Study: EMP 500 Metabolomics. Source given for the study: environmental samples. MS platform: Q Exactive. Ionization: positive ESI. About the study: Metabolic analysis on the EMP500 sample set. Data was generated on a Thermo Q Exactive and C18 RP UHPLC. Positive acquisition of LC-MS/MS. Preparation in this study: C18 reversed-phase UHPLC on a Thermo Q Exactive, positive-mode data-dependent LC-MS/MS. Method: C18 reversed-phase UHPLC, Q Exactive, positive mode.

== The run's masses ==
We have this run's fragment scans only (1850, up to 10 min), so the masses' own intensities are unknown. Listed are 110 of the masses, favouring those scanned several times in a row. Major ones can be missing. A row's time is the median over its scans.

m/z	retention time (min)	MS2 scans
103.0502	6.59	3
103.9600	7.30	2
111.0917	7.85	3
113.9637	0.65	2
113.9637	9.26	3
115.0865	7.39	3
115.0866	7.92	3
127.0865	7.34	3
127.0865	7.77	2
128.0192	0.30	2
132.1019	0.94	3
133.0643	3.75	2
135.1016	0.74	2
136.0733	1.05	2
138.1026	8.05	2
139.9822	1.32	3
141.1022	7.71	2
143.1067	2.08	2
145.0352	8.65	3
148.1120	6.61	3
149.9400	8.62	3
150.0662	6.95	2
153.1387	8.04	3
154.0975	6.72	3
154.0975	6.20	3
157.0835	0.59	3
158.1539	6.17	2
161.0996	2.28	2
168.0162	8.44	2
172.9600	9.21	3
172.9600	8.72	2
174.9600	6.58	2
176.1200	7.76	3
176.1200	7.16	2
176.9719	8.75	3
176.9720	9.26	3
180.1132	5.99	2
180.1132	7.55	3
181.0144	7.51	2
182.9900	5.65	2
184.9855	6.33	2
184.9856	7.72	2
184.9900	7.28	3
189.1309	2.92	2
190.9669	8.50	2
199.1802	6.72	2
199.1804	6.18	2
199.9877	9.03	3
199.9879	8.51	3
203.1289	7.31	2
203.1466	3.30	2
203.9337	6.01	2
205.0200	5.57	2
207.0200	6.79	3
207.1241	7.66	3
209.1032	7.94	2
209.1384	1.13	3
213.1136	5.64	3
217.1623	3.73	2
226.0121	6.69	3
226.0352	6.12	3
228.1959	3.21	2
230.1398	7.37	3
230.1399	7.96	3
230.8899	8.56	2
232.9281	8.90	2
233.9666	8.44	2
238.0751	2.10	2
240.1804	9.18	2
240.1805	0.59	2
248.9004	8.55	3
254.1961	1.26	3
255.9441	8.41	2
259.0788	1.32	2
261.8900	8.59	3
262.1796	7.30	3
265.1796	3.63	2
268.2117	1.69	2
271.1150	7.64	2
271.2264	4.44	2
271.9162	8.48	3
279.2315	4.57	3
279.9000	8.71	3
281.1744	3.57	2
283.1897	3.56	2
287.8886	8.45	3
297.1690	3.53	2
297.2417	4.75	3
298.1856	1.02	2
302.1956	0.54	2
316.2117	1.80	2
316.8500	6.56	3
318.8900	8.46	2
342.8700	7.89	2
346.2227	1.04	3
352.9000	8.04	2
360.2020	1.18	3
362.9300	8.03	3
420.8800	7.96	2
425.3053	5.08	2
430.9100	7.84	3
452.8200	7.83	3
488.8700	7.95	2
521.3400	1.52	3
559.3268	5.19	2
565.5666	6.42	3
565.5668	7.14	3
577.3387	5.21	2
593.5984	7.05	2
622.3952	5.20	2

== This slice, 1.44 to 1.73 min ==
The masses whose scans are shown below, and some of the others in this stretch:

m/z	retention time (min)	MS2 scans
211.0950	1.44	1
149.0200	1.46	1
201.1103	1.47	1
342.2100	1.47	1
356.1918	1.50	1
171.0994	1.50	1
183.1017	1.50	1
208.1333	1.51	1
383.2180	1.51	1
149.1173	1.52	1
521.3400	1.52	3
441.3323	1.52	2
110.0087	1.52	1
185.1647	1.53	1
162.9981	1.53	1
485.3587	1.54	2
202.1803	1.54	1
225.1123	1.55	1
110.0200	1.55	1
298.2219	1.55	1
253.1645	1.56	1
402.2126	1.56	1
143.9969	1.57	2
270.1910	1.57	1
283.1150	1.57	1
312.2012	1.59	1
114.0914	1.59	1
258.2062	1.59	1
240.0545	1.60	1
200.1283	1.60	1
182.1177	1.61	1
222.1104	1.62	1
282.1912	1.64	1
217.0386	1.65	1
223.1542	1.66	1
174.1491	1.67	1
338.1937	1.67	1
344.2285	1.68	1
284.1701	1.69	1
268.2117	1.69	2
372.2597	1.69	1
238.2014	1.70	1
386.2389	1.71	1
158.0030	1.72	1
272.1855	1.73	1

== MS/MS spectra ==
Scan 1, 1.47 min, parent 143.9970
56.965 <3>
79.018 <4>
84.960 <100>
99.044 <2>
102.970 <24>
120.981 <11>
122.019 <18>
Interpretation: Reads as inorganic or metal-containing ion. (p = 0.80)

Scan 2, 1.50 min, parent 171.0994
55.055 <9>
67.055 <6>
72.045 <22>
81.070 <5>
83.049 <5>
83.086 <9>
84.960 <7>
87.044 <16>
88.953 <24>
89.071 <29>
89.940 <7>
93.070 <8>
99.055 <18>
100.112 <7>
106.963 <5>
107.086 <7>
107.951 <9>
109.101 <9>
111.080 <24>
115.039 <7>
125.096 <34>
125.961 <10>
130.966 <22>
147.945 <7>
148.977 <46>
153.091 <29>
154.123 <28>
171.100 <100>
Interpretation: Composition C7H16NaO3+; not identified further. This ion alone may not settle the call.

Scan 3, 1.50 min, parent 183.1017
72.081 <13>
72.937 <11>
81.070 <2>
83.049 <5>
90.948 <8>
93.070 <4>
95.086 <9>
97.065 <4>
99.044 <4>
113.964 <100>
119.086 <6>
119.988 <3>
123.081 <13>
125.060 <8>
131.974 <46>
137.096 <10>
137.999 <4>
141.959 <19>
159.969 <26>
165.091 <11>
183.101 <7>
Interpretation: Reads as inorganic or metal-containing ion. (p = 0.80)

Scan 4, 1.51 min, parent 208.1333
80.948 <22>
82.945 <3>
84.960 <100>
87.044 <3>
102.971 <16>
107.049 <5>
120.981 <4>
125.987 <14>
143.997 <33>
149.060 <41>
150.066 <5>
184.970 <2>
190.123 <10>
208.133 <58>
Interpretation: Neutral losses: H2O to 190.123, C3H9N to 149.060. Tentative composition C12H18NO2+. Much of the strong signal is not assigned to this ion.

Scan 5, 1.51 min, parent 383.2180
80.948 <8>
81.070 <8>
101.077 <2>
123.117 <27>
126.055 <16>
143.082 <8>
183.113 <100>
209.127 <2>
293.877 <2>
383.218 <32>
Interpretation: Tentative composition C19H31N2O6+. (p = 0.65).
Structure candidates for C19H30N2O6 [M+H]+, most likely first: CC1(C)CC(OC(=O)CCC(=O)O)CC(C)(C)N1CCN1C(=O)CCC1=O (in silico) (0.14); not listed (0.86)

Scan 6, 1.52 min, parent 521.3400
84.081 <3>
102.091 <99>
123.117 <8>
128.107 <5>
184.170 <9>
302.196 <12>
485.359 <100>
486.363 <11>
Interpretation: Fragments with one fitting formula: 123.117 C9H15+, 102.091 C5H12NO+.

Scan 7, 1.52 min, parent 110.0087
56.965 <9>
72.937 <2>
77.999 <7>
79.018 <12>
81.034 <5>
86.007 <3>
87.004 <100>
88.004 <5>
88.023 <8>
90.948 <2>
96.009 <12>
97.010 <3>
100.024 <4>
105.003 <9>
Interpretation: Likely magnesium adduct ion: MgC3H4NO2+. (p = 0.94)

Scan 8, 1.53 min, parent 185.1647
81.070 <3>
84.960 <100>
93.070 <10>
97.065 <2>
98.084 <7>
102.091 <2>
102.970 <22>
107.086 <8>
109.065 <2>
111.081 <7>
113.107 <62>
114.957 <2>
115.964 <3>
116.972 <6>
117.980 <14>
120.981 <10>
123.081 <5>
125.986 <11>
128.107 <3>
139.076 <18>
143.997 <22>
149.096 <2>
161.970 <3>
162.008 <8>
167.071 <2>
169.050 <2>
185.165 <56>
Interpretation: Composition C10H21N2O+; not identified further. This ion alone may not settle the call. Much of the strong signal is not assigned to this ion.

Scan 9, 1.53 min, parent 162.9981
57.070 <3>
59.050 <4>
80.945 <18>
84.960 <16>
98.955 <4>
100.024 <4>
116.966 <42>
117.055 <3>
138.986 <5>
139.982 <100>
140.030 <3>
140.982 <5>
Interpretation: Reads as inorganic or metal-containing ion. (p = 0.80)

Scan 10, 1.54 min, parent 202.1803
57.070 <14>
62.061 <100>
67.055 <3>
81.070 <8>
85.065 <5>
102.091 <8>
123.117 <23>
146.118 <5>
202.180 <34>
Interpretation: Likely 4-Hydroxy-1-(2-hydroxyethyl)-2,2,6,6-tetramethylpiperidine, CC1(C)CC(O)CC(C)(C)N1CCO (C11H23NO2, [M+H]+). (p = 0.85).
Structure candidates for C11H23NO2 [M+H]+, most likely first: 4-Hydroxy-1-(2-hydroxyethyl)-2,2,6,6-tetramethylpiperidine, CC1(C)CC(O)CC(C)(C)N1CCO (0.85); not listed (0.15)

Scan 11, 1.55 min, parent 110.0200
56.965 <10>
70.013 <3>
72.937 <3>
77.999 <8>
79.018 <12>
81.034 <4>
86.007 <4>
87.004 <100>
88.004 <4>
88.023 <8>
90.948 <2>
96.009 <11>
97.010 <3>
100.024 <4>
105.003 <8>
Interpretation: Reads as inorganic or metal-containing ion. This scan alone may not settle the call. (p = 0.89)

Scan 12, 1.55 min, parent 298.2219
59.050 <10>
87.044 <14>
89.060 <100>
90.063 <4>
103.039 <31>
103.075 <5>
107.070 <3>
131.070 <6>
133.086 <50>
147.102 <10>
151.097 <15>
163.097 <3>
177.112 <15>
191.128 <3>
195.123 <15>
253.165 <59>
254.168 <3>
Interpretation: Neutral losses: C2H7N to 253.165. Tentative composition C13H32NO6+. (p = 0.61)

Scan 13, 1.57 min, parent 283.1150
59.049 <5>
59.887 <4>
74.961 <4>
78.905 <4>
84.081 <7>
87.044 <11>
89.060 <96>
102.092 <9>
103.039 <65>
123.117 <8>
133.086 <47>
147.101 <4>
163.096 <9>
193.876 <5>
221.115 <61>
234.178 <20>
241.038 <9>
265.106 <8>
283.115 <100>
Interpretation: Tentative composition C12H20NaO6+. (p = 0.68)

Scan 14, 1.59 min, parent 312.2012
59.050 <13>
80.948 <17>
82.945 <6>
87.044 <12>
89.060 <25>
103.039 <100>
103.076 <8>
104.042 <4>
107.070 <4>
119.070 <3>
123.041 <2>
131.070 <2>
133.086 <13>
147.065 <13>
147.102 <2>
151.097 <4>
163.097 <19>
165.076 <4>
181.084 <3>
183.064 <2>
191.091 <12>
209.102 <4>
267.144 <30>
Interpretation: Neutral losses: C2H7N to 267.144. Likely formula C13H26O7 ([M+NH4]+, ion C13H30NO7+). This scan alone may not settle the call. (p = 0.87).
Structure candidates for C13H26O7 [M+NH4]+, most likely first: CCOC(=O)CCOCCOCCOCCOCCO (0.11); CC(=O)COCCOCCOCCOCCOCCO (0.10); CCC(=O)OCCOCCOCCOCCOCCO (in silico) (0.07); OCCOCCOCCOCCOCCOCC1CO1 (0.06); O=CCCOCCOCCOCCOCCOCCO (in silico) (0.03); not listed (0.63)

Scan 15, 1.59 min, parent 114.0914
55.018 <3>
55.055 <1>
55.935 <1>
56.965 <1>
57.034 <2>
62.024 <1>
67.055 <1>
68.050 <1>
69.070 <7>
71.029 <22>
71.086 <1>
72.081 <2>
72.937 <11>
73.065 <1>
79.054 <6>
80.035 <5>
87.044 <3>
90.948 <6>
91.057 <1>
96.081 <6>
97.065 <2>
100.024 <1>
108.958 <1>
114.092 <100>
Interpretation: Neutral losses: H2O to 96.081, H2O + NH3 to 79.054, CH3NO to 69.070, C3H9N to 55.018. Composition C6H12NO+; not identified further.

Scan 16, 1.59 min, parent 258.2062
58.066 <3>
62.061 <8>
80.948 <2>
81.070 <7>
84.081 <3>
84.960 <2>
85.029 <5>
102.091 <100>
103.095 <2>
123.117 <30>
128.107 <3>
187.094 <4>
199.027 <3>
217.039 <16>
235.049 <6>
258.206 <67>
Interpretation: Composition C14H28NO3+; not identified further. This scan alone may not settle the call. (p = 0.95)

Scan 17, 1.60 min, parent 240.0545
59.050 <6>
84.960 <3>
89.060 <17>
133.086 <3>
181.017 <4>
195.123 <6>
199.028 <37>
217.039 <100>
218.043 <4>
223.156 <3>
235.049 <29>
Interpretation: Reads as metal adduct ion. (p = 0.58)

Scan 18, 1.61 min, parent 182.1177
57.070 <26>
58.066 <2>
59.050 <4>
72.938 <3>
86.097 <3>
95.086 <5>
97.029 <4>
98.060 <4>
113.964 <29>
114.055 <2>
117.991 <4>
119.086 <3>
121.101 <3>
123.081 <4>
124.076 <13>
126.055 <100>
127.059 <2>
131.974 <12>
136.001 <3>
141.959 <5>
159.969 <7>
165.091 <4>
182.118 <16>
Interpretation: Neutral losses: C4H8 to 126.055. Likely formula C10H15NO2 ([M+H]+, ion C10H16NO2+). (p = 0.85)

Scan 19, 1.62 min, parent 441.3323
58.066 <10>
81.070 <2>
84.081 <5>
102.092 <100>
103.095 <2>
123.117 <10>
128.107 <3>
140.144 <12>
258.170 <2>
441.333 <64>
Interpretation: Likely formula C24H44N2O5 ([M+H]+, ion C24H45N2O5+). (p = 0.89). Class: Piperidines.
Structure candidates for C24H44N2O5 [M+H]+, most likely first: CC1(C)CC(OC(=O)CCC(=O)OC2CC(C)(C)N(CCO)C(C)(C)C2)CC(C)(C)N1 (in silico) (0.16); not listed (0.84)

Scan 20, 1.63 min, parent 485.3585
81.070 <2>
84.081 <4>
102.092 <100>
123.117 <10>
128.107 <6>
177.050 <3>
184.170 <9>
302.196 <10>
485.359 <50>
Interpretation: Likely CC1(C)CC(OC(=O)CCC(=O)OC2CC(C)(C)N(CCO)C(C)(C)C2)CC(C)(C)N1CCO (C26H48N2O6, [M+H]+). (p = 0.72). Class: Piperidines.
Structure candidates for C26H48N2O6 [M+H]+, most likely first: CC1(C)CC(OC(=O)CCC(=O)OC2CC(C)(C)N(CCO)C(C)(C)C2)CC(C)(C)N1CCO (0.72); CCON1C(C)(C)CC(OC(=O)CCC(=O)OC2CC(C)(C)N(OCC)C(C)(C)C2)CC1(C)C (0.04); not listed (0.24)

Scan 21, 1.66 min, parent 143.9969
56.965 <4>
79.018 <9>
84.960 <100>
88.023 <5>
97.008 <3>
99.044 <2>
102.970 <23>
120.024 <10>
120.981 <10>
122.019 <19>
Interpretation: Reads as inorganic or metal-containing ion. (p = 0.80)

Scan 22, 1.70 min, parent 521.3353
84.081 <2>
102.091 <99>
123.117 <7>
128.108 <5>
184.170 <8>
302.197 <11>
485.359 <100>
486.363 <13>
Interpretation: Neutral losses: HCl to 485.359. Fragments with one fitting formula: 128.108 C7H14NO+, 123.117 C9H15+, 102.091 C5H12NO+.

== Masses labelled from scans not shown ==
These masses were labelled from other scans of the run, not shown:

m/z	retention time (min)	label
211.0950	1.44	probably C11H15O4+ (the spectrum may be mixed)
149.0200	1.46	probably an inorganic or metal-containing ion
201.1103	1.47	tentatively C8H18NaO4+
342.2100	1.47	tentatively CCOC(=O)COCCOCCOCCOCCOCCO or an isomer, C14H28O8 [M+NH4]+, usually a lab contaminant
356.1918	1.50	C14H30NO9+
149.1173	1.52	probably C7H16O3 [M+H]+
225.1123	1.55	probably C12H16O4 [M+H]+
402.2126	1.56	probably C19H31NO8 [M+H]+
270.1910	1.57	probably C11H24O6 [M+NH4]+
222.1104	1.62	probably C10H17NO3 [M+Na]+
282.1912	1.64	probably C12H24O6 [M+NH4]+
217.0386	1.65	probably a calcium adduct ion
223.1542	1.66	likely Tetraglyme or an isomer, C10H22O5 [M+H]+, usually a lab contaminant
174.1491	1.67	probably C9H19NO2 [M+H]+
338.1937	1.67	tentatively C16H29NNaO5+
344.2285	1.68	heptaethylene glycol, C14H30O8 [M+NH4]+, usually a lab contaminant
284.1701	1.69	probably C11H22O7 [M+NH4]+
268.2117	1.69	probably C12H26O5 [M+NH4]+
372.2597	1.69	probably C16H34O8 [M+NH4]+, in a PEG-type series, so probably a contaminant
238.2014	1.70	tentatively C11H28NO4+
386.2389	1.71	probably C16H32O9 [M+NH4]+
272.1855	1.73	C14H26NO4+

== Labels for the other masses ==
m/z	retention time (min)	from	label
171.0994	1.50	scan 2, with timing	probably [M+Na]+ of the molecule that gives 149.1173 (C7H16O3)
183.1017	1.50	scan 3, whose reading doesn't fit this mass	unassigned
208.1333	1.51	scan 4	tentatively C12H18NO2+ (the spectrum may be mixed)
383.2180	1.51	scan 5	tentatively C19H31N2O6+
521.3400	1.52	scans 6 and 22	unassigned
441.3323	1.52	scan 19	probably C24H44N2O5 [M+H]+
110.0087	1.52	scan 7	probably a magnesium adduct ion
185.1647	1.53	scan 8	probably C10H21N2O+ (the spectrum may be mixed)
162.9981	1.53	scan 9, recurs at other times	probably an inorganic or metal-containing ion (perhaps background, or a peak's tail)
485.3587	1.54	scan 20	likely CC1(C)CC(OC(=O)CCC(=O)OC2CC(C)(C)N(CCO)C(C)(C)C2)CC(C)(C)N1CCO, C26H48N2O6 [M+H]+, usually a lab contaminant
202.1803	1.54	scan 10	likely 4-Hydroxy-1-(2-hydroxyethyl)-2,2,6,6-tetramethylpiperidine, C11H23NO2 [M+H]+, usually a lab contaminant
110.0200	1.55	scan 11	probably an inorganic or metal-containing ion
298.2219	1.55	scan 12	tentatively C13H32NO6+
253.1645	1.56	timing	probably [M+H]+ of the molecule that gives 270.1910 (C11H24O6)
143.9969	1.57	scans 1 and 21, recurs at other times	probably an inorganic or metal-containing ion (perhaps background, or a peak's tail)
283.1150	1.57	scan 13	tentatively C12H20NaO6+
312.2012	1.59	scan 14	probably C13H26O7 [M+NH4]+
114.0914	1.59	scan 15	probably C6H12NO+
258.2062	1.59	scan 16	probably C14H28NO3+
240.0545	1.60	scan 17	probably a metal adduct ion
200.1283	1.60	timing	probably [M+H]+ of the molecule that gives 222.1104 (C10H17NO3)
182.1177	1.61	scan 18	probably C10H15NO2 [M+H]+
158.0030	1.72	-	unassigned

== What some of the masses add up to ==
- At 1.52 min, 2 masses probably come from one molecule, C7H16O3: 149.1173 [M+H]+ and 171.0994 [M+Na]+.
- At 1.57 min, 2 masses probably come from one molecule, C11H24O6: 270.1910 [M+NH4]+ and 253.1645 [M+H]+.
- At 1.62 min, 2 masses probably come from one molecule, C10H17NO3: 222.1104 [M+Na]+ and 200.1283 [M+H]+.